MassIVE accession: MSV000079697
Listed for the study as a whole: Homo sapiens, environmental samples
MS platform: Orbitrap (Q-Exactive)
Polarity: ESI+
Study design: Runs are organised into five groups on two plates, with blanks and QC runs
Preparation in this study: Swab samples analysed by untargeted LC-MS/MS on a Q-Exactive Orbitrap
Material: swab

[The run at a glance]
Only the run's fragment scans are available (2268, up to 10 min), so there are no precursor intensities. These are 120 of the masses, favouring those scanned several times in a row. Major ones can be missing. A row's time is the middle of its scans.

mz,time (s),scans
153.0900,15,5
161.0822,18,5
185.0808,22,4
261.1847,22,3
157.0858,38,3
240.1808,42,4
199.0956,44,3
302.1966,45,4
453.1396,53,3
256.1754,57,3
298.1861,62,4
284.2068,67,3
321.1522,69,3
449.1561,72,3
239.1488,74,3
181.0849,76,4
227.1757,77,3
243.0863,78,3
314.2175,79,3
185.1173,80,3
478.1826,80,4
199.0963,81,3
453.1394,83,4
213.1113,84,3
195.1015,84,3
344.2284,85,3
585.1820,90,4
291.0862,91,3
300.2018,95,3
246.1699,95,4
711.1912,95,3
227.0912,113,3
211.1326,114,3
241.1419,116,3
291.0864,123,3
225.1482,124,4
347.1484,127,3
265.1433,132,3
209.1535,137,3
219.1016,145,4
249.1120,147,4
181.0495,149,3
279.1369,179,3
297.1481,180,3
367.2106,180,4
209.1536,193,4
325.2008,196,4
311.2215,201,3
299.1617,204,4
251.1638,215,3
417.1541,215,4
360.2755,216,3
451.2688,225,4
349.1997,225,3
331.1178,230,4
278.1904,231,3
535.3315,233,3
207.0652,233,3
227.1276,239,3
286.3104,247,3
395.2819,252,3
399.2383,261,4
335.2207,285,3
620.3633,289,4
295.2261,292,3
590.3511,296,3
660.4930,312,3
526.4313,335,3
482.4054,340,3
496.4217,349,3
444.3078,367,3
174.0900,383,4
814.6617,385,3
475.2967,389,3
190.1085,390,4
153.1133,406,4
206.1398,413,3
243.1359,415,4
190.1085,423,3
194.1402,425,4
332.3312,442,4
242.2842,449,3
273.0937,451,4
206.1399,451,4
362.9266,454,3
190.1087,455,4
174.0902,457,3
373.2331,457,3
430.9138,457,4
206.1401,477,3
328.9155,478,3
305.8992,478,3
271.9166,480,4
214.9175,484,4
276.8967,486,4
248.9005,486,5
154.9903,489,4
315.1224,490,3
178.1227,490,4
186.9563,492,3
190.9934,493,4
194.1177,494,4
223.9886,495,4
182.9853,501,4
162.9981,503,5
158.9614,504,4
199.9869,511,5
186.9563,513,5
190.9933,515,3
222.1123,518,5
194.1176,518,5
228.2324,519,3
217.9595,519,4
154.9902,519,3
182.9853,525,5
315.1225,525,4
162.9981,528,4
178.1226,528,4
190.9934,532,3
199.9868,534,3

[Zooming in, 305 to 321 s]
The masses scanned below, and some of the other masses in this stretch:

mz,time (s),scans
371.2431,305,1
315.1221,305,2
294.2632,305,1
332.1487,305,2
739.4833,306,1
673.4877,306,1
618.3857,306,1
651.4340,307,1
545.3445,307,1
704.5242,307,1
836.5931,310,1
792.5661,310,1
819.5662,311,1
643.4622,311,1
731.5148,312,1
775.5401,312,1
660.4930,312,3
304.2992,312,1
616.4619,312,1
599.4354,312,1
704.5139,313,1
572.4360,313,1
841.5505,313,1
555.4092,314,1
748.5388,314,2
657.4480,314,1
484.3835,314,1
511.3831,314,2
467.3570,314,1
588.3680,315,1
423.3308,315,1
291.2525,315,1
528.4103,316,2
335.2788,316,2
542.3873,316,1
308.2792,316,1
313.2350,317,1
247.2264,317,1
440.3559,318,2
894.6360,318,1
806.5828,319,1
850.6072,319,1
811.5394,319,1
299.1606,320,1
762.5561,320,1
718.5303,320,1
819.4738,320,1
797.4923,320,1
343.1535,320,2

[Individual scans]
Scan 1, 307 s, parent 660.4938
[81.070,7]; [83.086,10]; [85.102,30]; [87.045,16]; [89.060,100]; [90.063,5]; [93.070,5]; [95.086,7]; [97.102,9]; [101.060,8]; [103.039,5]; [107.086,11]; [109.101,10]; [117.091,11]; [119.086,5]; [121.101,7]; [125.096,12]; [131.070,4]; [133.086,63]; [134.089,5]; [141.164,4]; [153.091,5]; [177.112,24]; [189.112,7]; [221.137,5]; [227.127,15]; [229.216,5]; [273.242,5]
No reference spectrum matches. No formula scored well. Small ions: 133.086 C6H13O3+, 125.096 C8H13O+, 121.101 C9H13+, 117.091 C6H13O2+, 109.101 C8H13+, 107.086 C8H11+, 101.060 C5H9O2+, 97.102 C7H13+, 95.086 C7H11+, 93.070 C7H9+, 89.060 C4H9O2+, 87.045 C4H7O2+, 85.102 C6H13+, 83.086 C6H11+, 81.070 C6H9+.

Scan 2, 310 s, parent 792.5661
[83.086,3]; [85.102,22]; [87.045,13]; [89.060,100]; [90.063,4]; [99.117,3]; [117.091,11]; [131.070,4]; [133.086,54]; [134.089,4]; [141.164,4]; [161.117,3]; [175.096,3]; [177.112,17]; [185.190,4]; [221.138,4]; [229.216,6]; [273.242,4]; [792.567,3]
[M+NH4]+ of C38H78O15; a weak lead is CCCCCCCCCCOCCOCCOCCOCCOCCOCCOCCOCCOCCOCCOCCOCCOCCOCCO or something close to it.
Peak formulas, by exact mass: 85.102 = C6H13+; 87.045 = C4H7O2+; 89.060 = C4H9O2+; 117.091 = C6H13O2+; 131.070 = C6H11O3+; 133.086 = C6H13O3+; 141.164 = C10H21+; 177.112 = C8H17O4+; 229.216 = C14H29O2+; 792.567 = C38H82NO15+ (precursor)

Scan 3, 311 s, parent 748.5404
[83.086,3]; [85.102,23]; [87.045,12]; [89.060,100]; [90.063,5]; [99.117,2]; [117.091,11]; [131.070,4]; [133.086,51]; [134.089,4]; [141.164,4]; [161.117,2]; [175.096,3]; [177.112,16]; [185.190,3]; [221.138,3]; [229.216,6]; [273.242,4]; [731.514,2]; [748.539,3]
[M+NH4]+ of C36H74O14; a weak lead is CCCCCCCCCCOCCOCCOCCOCCOCCOCCOCCOCCOCCOCCOCCOCCOCCO or something close to it.
Peak formulas, by exact mass: 85.102 = C6H13+; 87.045 = C4H7O2+; 89.060 = C4H9O2+; 117.091 = C6H13O2+; 133.086 = C6H13O3+; 177.112 = C8H17O4+; 229.216 = C14H29O2+; 273.242 = C16H33O3+; 748.539 = C36H78NO14+ (precursor)

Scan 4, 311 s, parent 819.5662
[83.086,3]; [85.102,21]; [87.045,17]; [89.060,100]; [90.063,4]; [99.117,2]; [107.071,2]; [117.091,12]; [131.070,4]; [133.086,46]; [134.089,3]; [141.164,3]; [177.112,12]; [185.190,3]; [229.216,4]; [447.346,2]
Best ion formula, uncertain: C40H83O16+.
Peak formulas, by exact mass: 85.102 = C6H13+; 87.045 = C4H7O2+; 89.060 = C4H9O2+; 117.091 = C6H13O2+; 131.070 = C6H11O3+; 133.086 = C6H13O3+; 177.112 = C8H17O4+

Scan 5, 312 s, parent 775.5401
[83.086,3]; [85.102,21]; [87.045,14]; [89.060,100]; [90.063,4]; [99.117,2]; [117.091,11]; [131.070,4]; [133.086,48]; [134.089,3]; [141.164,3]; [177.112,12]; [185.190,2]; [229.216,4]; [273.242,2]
Elutes with scan 2, and the two masses fit one molecule, C38H78O15, as [M+NH4]+ there and [M+H]+ here. The ion is then C38H79O15+.
Peak formulas, by exact mass: 85.102 = C6H13+; 87.045 = C4H7O2+; 89.060 = C4H9O2+; 117.091 = C6H13O2+; 133.086 = C6H13O3+; 177.112 = C8H17O4+; 229.216 = C14H29O2+

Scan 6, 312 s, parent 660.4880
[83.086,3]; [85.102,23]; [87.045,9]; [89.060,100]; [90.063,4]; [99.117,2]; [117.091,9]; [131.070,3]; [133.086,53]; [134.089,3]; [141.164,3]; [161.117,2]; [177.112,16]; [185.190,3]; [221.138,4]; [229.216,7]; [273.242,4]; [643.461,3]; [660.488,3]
[M+NH4]+ of C32H66O12; a weak lead is CCCCCCCCCCOCCOCCOCCOCCOCCOCCOCCOCCOCCOCCOCCO or something close to it.
Peak formulas, by exact mass: 85.102 = C6H13+; 87.045 = C4H7O2+; 89.060 = C4H9O2+; 117.091 = C6H13O2+; 133.086 = C6H13O3+; 177.112 = C8H17O4+; 229.216 = C14H29O2+; 273.242 = C16H33O3+; 660.488 = C32H70NO12+ (precursor)

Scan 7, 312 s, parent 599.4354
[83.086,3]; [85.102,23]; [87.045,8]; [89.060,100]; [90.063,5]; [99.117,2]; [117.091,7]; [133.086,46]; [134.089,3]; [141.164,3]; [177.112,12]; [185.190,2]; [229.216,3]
[M+H]+ of C30H62O11; a weak lead is CCCCCCCCCCOCCOCCOCCOCCOCCOCCOCCOCCOCCOCCO or something close to it.
Peak formulas, by exact mass: 85.102 = C6H13+; 87.045 = C4H7O2+; 89.060 = C4H9O2+; 117.091 = C6H13O2+; 133.086 = C6H13O3+; 177.112 = C8H17O4+

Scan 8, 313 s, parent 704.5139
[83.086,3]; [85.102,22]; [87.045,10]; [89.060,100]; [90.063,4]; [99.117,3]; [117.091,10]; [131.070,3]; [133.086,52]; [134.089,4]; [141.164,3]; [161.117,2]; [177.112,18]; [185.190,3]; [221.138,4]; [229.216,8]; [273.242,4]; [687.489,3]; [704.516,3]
[M+NH4]+ of C34H70O13; a weak lead is CCCCCCCCCCOCCOCCOCCOCCOCCOCCOCCOCCOCCOCCOCCOCCO or something close to it.
Peak formulas, by exact mass: 85.102 = C6H13+; 87.045 = C4H7O2+; 89.060 = C4H9O2+; 117.091 = C6H13O2+; 133.086 = C6H13O3+; 177.112 = C8H17O4+; 229.216 = C14H29O2+; 273.242 = C16H33O3+; 704.516 = C34H74NO13+ (precursor)

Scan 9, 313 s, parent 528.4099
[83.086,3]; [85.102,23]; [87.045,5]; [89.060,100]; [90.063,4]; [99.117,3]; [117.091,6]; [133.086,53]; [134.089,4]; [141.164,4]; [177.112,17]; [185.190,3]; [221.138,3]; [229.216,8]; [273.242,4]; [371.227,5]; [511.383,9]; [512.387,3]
[M+NH4]+ of C26H54O9; a weak lead is CCCCCCCCCCOCCOCCOCCOCCOCCOCCOCCOCCO or something close to it.
Peak formulas, by exact mass: 85.102 = C6H13+; 87.045 = C4H7O2+; 89.060 = C4H9O2+; 117.091 = C6H13O2+; 133.086 = C6H13O3+; 177.112 = C8H17O4+; 229.216 = C14H29O2+; 273.242 = C16H33O3+; 371.227 = C16H35O9+; 511.383 = C26H55O9+

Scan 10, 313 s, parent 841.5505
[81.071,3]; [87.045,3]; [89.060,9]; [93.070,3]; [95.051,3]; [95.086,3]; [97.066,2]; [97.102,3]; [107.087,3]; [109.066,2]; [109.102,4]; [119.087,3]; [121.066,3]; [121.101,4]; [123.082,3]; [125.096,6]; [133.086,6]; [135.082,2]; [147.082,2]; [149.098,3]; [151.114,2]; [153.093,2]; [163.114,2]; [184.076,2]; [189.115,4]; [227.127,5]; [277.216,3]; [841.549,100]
Best ion formula, uncertain: C40H82NaO16+. This ion alone may not settle the call.

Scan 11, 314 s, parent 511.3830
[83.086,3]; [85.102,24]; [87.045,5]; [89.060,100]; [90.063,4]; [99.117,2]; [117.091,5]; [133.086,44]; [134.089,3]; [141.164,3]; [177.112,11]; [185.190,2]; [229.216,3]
Elutes with scan 9, and the two masses fit one molecule, C26H54O9, as [M+NH4]+ there and [M+H]+ here. [M+H]+ of C26H54O9; a weak lead is CCCCCCCCCCOCCOCCOCCOCCOCCOCCOCCOCCO or something close to it.
Peak formulas, by exact mass: 85.102 = C6H13+; 87.045 = C4H7O2+; 89.060 = C4H9O2+; 117.091 = C6H13O2+; 133.086 = C6H13O3+; 177.112 = C8H17O4+

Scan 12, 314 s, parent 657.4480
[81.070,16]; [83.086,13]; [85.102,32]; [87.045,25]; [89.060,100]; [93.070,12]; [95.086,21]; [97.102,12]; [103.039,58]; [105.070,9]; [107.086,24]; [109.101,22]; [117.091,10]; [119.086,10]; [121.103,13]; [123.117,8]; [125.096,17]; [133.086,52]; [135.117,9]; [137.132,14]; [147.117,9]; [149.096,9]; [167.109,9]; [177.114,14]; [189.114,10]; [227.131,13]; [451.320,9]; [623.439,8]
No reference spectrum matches. No formula scored well. Small ions: 149.096 C10H13O+, 147.117 C11H15+, 137.132 C10H17+, 135.117 C10H15+, 133.086 C6H13O3+, 125.096 C8H13O+, 123.117 C9H15+, 119.086 C9H11+, 117.091 C6H13O2+, 109.101 C8H13+, 107.086 C8H11+, 105.070 C8H9+, 103.039 C4H7O3+, 97.102 C7H13+, 95.086 C7H11+, 93.070 C7H9+, 89.060 C4H9O2+, 87.045 C4H7O2+, 85.102 C6H13+, 83.086 C6H11+, 81.070 C6H9+.

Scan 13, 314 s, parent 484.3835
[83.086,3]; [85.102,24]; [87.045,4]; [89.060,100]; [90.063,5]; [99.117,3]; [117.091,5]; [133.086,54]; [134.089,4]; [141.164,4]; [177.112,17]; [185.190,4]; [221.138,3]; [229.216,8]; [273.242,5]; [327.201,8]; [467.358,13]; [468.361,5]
[M+NH4]+ of C24H50O8; a weak lead is CCCCCCCCCCOCCOCCOCCOCCOCCOCCOCCO or something close to it.
Peak formulas, by exact mass: 85.102 = C6H13+; 89.060 = C4H9O2+; 117.091 = C6H13O2+; 133.086 = C6H13O3+; 141.164 = C10H21+; 177.112 = C8H17O4+; 229.216 = C14H29O2+; 327.201 = C14H31O8+; 467.358 = C24H51O8+

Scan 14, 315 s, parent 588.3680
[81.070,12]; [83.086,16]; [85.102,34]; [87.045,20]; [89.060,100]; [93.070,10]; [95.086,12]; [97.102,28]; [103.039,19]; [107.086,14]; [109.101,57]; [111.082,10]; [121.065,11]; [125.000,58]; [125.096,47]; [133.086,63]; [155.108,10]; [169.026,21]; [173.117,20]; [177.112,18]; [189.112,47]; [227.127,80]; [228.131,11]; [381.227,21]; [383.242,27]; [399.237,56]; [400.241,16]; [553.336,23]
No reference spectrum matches. No formula scored well. Small ions: 173.117 C9H17O3+, 133.086 C6H13O3+, 125.096 C8H13O+, 121.065 C8H9O+, 109.101 C8H13+, 107.086 C8H11+, 103.039 C4H7O3+, 97.102 C7H13+, 95.086 C7H11+, 93.070 C7H9+, 89.060 C4H9O2+, 87.045 C4H7O2+, 85.102 C6H13+, 83.086 C6H11+, 81.070 C6H9+.

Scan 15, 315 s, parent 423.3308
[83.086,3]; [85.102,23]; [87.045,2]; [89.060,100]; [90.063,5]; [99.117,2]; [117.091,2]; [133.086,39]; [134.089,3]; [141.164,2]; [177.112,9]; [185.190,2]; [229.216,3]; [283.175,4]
[M+H]+ of C22H46O7; a weak lead is CCCCCCCCCCOCCOCCOCCOCCOCCOCCO or something close to it.
Peak formulas, by exact mass: 85.102 = C6H13+; 89.060 = C4H9O2+; 133.086 = C6H13O3+; 177.112 = C8H17O4+; 283.175 = C12H27O7+

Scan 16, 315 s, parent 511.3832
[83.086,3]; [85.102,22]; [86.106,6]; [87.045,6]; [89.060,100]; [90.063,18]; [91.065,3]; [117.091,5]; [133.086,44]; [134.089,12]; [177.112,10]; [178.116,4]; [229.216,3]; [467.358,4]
Elutes with scan 9, and the two masses fit one molecule, C26H54O9, as [M+NH4]+ there and [M+H]+ here. [M+H]+ of C26H54O9; a weak lead is CCCCCCCCCCOCCOCCOCCOCCOCCOCCOCCOCCO or something close to it.
Peak formulas, by exact mass: 85.102 = C6H13+; 87.045 = C4H7O2+; 89.060 = C4H9O2+; 117.091 = C6H13O2+; 133.086 = C6H13O3+; 177.112 = C8H17O4+

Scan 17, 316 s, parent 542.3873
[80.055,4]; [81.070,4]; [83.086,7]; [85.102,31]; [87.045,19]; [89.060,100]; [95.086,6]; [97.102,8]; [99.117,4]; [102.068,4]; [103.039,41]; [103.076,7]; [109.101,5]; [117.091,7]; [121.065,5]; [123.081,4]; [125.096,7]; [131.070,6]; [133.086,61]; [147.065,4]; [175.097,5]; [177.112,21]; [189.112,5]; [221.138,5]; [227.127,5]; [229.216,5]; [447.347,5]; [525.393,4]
[M+NH4]+ of C26H52O10; a weak lead is CCCCCCCCCCOCCOCCOCCOCCOCCOCCOCCOCC(=O)O or something close to it.
Peak formulas, by exact mass: 81.070 = C6H9+; 83.086 = C6H11+; 85.102 = C6H13+; 87.045 = C4H7O2+; 89.060 = C4H9O2+; 95.086 = C7H11+; 97.102 = C7H13+; 99.117 = C7H15+; 103.039 = C4H7O3+; 103.076 = C5H11O2+; 109.101 = C8H13+; 117.091 = C6H13O2+; 121.065 = C8H9O+; 123.081 = C8H11O+; 125.096 = C8H13O+; 131.070 = C6H11O3+; 133.086 = C6H13O3+; 147.065 = C6H11O4+; 175.097 = C8H15O4+; 177.112 = C8H17O4+; 189.112 = C9H17O4+; 227.127 = C12H19O4+; 229.216 = C14H29O2+

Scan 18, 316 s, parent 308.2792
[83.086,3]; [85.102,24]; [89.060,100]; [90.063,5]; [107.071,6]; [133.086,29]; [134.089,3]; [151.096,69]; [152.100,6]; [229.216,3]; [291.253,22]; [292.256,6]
[M+NH4]+ of C16H34O4; a weak lead is 2-[2-(2-decoxyethoxy)ethoxy]ethanol, CCCCCCCCCCOCCOCCOCCO or something close to it.
Peak formulas, by exact mass: 85.102 = C6H13+; 107.071 = C4H11O3+; 151.096 = C6H15O4+; 291.253 = C16H35O4+

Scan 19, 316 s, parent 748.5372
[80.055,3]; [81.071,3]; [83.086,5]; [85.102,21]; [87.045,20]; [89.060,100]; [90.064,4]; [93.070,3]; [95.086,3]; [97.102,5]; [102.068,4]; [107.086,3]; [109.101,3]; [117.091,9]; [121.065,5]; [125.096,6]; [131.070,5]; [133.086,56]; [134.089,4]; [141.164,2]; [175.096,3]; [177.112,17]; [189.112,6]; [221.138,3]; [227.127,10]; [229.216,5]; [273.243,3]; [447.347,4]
Best ion formula, uncertain: C36H78NO14+.
Peak formulas, by exact mass: 83.086 = C6H11+; 85.102 = C6H13+; 87.045 = C4H7O2+; 89.060 = C4H9O2+; 97.102 = C7H13+; 117.091 = C6H13O2+; 121.065 = C8H9O+; 125.096 = C8H13O+; 131.070 = C6H11O3+; 133.086 = C6H13O3+; 177.112 = C8H17O4+; 189.112 = C9H17O4+; 227.127 = C12H19O4+; 229.216 = C14H29O2+
Ranked candidates for C36H74O14 [M+NH4]+: CCCCCCCCCCOCCOCCOCCOCCOCCOCCOCCOCCOCCOCCOCCOCCOCCO (34%); other (66%)

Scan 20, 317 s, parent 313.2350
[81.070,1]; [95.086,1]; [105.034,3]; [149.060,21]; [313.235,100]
Appears at about the same time as scan 18, and the two masses fit one molecule, C16H34O4, as [M+NH4]+ there and [M+Na]+ here. So this ion is probably C16H34NaO4+.

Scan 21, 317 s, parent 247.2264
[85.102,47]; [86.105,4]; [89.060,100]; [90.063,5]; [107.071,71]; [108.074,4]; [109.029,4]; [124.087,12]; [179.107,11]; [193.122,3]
[M+H]+ of C14H30O3; a weak lead is 2-(2-decoxyethoxy)ethanol, CCCCCCCCCCOCCOCCO or something close to it.
Peak formulas, by exact mass: 85.102 = C6H13+; 107.071 = C4H11O3+

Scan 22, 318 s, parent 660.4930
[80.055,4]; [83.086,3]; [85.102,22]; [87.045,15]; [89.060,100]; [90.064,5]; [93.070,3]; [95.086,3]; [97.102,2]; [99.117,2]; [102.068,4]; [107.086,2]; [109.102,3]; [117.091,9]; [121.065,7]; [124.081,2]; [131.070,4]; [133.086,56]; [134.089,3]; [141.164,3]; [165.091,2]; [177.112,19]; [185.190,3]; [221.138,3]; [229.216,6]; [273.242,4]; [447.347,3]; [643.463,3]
[M+NH4]+ of C32H66O12; a weak lead is CCCCCCCCCCOCCOCCOCCOCCOCCOCCOCCOCCOCCOCCOCCO or something close to it. Class: Organooxygen compounds.
Peak formulas, by exact mass: 85.102 = C6H13+; 87.045 = C4H7O2+; 89.060 = C4H9O2+; 117.091 = C6H13O2+; 121.065 = C8H9O+; 131.070 = C6H11O3+; 133.086 = C6H13O3+; 177.112 = C8H17O4+; 229.216 = C14H29O2+

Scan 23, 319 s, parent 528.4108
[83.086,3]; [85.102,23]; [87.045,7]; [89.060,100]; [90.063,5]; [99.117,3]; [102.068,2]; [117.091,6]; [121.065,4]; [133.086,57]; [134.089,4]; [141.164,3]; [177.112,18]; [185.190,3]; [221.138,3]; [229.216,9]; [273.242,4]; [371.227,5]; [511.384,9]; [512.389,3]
[M+NH4]+ of C26H54O9; a weak lead is CCCCCCCCCCOCCOCCOCCOCCOCCOCCOCCOCCO or something close to it.
Peak formulas, by exact mass: 85.102 = C6H13+; 87.045 = C4H7O2+; 89.060 = C4H9O2+; 117.091 = C6H13O2+; 133.086 = C6H13O3+; 177.112 = C8H17O4+; 229.216 = C14H29O2+; 273.242 = C16H33O3+; 371.227 = C16H35O9+; 511.384 = C26H55O9+

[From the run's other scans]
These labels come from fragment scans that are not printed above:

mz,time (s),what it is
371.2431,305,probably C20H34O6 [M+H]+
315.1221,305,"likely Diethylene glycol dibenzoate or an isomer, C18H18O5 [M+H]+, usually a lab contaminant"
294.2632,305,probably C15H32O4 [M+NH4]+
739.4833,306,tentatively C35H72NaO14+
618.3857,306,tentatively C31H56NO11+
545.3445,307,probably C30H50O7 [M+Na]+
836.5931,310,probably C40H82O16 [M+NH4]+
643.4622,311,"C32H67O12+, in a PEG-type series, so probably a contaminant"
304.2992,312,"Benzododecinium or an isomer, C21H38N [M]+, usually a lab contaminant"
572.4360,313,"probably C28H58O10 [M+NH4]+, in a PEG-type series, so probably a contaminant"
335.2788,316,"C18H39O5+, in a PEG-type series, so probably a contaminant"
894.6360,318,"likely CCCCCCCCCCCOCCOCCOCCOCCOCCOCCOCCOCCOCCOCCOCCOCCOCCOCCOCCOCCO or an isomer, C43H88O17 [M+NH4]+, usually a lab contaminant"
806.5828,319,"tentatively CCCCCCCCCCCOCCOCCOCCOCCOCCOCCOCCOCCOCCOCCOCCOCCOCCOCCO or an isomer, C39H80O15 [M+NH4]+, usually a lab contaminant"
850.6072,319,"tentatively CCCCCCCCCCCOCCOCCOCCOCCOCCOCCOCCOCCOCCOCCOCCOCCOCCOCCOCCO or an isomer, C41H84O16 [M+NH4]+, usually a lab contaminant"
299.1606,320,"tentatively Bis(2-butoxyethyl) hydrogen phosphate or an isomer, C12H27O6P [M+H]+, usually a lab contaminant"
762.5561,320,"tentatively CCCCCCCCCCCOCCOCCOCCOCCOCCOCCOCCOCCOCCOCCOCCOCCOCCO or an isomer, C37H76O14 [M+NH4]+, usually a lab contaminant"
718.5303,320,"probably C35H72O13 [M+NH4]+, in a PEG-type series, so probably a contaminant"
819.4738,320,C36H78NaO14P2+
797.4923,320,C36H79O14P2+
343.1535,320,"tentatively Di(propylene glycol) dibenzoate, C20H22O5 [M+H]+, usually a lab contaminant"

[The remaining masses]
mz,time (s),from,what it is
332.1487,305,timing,"probably [M+NH4]+ of the molecule that gives 315.1221 (likely Diethylene glycol dibenzoate or an isomer), usually a lab contaminant"
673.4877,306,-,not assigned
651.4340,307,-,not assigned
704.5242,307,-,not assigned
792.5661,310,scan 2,"tentatively CCCCCCCCCCOCCOCCOCCOCCOCCOCCOCCOCCOCCOCCOCCOCCOCCOCCO or an isomer, C38H78O15 [M+NH4]+, usually a lab contaminant"
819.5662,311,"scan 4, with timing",probably [M+H]+ of the molecule that gives 836.5931 (C40H82O16)
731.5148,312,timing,"probably [M+H]+ of the molecule that gives 748.5388 (C36H74O14), usually a lab contaminant"
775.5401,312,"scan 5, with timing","probably [M+H]+ of the molecule that gives 792.5661 (C38H78O15), usually a lab contaminant"
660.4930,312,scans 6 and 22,"tentatively CCCCCCCCCCOCCOCCOCCOCCOCCOCCOCCOCCOCCOCCOCCO or an isomer, C32H66O12 [M+NH4]+, usually a lab contaminant"
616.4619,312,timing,"probably [M+NH4]+ of the molecule that gives 599.4354 (tentatively CCCCCCCCCCOCCOCCOCCOCCOCCOCCOCCOCCOCCOCCO or an isomer), usually a lab contaminant"
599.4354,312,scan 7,"tentatively CCCCCCCCCCOCCOCCOCCOCCOCCOCCOCCOCCOCCOCCO or an isomer, C30H62O11 [M+H]+, usually a lab contaminant"
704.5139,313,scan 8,"tentatively CCCCCCCCCCOCCOCCOCCOCCOCCOCCOCCOCCOCCOCCOCCOCCO or an isomer, C34H70O13 [M+NH4]+, usually a lab contaminant"
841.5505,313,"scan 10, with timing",probably [M+Na]+ of the molecule that gives 836.5931 (C40H82O16)
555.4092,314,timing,"probably [M+H]+ of the molecule that gives 572.4360 (C28H58O10), in a PEG-type series, so probably a contaminant"
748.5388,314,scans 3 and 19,"tentatively CCCCCCCCCCOCCOCCOCCOCCOCCOCCOCCOCCOCCOCCOCCOCCOCCO or an isomer, C36H74O14 [M+NH4]+, usually a lab contaminant"
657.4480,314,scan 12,not assigned
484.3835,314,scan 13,"tentatively CCCCCCCCCCOCCOCCOCCOCCOCCOCCOCCO or an isomer, C24H50O8 [M+NH4]+, usually a lab contaminant"
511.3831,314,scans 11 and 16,"tentatively CCCCCCCCCCOCCOCCOCCOCCOCCOCCOCCOCCO or an isomer, C26H54O9 [M+H]+, usually a lab contaminant"
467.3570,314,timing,"probably [M+H]+ of the molecule that gives 484.3835 (tentatively CCCCCCCCCCOCCOCCOCCOCCOCCOCCOCCO or an isomer), usually a lab contaminant"
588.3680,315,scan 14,not assigned
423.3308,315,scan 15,"tentatively CCCCCCCCCCOCCOCCOCCOCCOCCOCCO or an isomer, C22H46O7 [M+H]+, usually a lab contaminant"
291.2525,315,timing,"probably [M+H]+ of the molecule that gives 308.2792 (tentatively 2-[2-(2-decoxyethoxy)ethoxy]ethanol or an isomer), usually a lab contaminant"
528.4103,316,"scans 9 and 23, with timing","probably [M+NH4]+ of the molecule that gives 511.3831 (tentatively CCCCCCCCCCOCCOCCOCCOCCOCCOCCOCCOCCO or an isomer), usually a lab contaminant"
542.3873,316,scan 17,"tentatively CCCCCCCCCCOCCOCCOCCOCCOCCOCCOCCOCC(=O)O or an isomer, C26H52O10 [M+NH4]+, usually a lab contaminant"
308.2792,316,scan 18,"tentatively 2-[2-(2-decoxyethoxy)ethoxy]ethanol or an isomer, C16H34O4 [M+NH4]+, usually a lab contaminant"
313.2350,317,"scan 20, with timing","probably [M+Na]+ of the molecule that gives 308.2792 (tentatively 2-[2-(2-decoxyethoxy)ethoxy]ethanol or an isomer), usually a lab contaminant"
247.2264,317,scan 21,"tentatively 2-(2-decoxyethoxy)ethanol or an isomer, C14H30O3 [M+H]+, usually a lab contaminant"
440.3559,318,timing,"probably [M+NH4]+ of the molecule that gives 423.3308 (tentatively CCCCCCCCCCOCCOCCOCCOCCOCCOCCO or an isomer), usually a lab contaminant"
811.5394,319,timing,"probably [M+Na]+ of the molecule that gives 806.5828 (C39H80O15), usually a lab contaminant"

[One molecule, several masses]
- At 305 s, 2 masses probably come from one molecule, likely Diethylene glycol dibenzoate or an isomer (C18H18O5), usually a lab contaminant: 315.1221 [M+H]+ and 332.1487 [M+NH4]+.
- At 310 s, 3 masses probably come from one molecule, C40H82O16: 836.5931 [M+NH4]+, 819.5662 [M+H]+ and 841.5505 [M+Na]+.
- At 310 s, 2 masses probably come from one molecule, tentatively CCCCCCCCCCOCCOCCOCCOCCOCCOCCOCCOCCOCCOCCOCCOCCOCCOCCO or an isomer (C38H78O15), usually a lab contaminant: 792.5661 [M+NH4]+ and 775.5401 [M+H]+.
- At 312 s, 2 masses probably come from one molecule, tentatively CCCCCCCCCCOCCOCCOCCOCCOCCOCCOCCOCCOCCOCCO or an isomer (C30H62O11), usually a lab contaminant: 599.4354 [M+H]+ and 616.4619 [M+NH4]+.
- At 313 s, 2 masses probably come from one molecule, C28H58O10, in a PEG-type series, so probably a contaminant: 572.4360 [M+NH4]+ and 555.4092 [M+H]+.
- At 314 s, 2 masses probably come from one molecule, tentatively CCCCCCCCCCOCCOCCOCCOCCOCCOCCOCCOCCOCCOCCOCCOCCOCCO or an isomer (C36H74O14), usually a lab contaminant: 748.5388 [M+NH4]+ and 731.5148 [M+H]+.
- At 314 s, 2 masses probably come from one molecule, tentatively CCCCCCCCCCOCCOCCOCCOCCOCCOCCOCCO or an isomer (C24H50O8), usually a lab contaminant: 484.3835 [M+NH4]+ and 467.3570 [M+H]+.
- At 314 s, 2 masses probably come from one molecule, tentatively CCCCCCCCCCOCCOCCOCCOCCOCCOCCOCCOCCO or an isomer (C26H54O9), usually a lab contaminant: 511.3831 [M+H]+ and 528.4103 [M+NH4]+.
- At 315 s, 2 masses probably come from one molecule, tentatively CCCCCCCCCCOCCOCCOCCOCCOCCOCCO or an isomer (C22H46O7), usually a lab contaminant: 423.3308 [M+H]+ and 440.3559 [M+NH4]+.
- At 316 s, 3 masses probably come from one molecule, tentatively 2-[2-(2-decoxyethoxy)ethoxy]ethanol or an isomer (C16H34O4), usually a lab contaminant: 308.2792 [M+NH4]+, 291.2525 [M+H]+ and 313.2350 [M+Na]+.
- At 319 s, 2 masses probably come from one molecule, tentatively CCCCCCCCCCCOCCOCCOCCOCCOCCOCCOCCOCCOCCOCCOCCOCCOCCOCCO or an isomer (C39H80O15), usually a lab contaminant: 806.5828 [M+NH4]+ and 811.5394 [M+Na]+.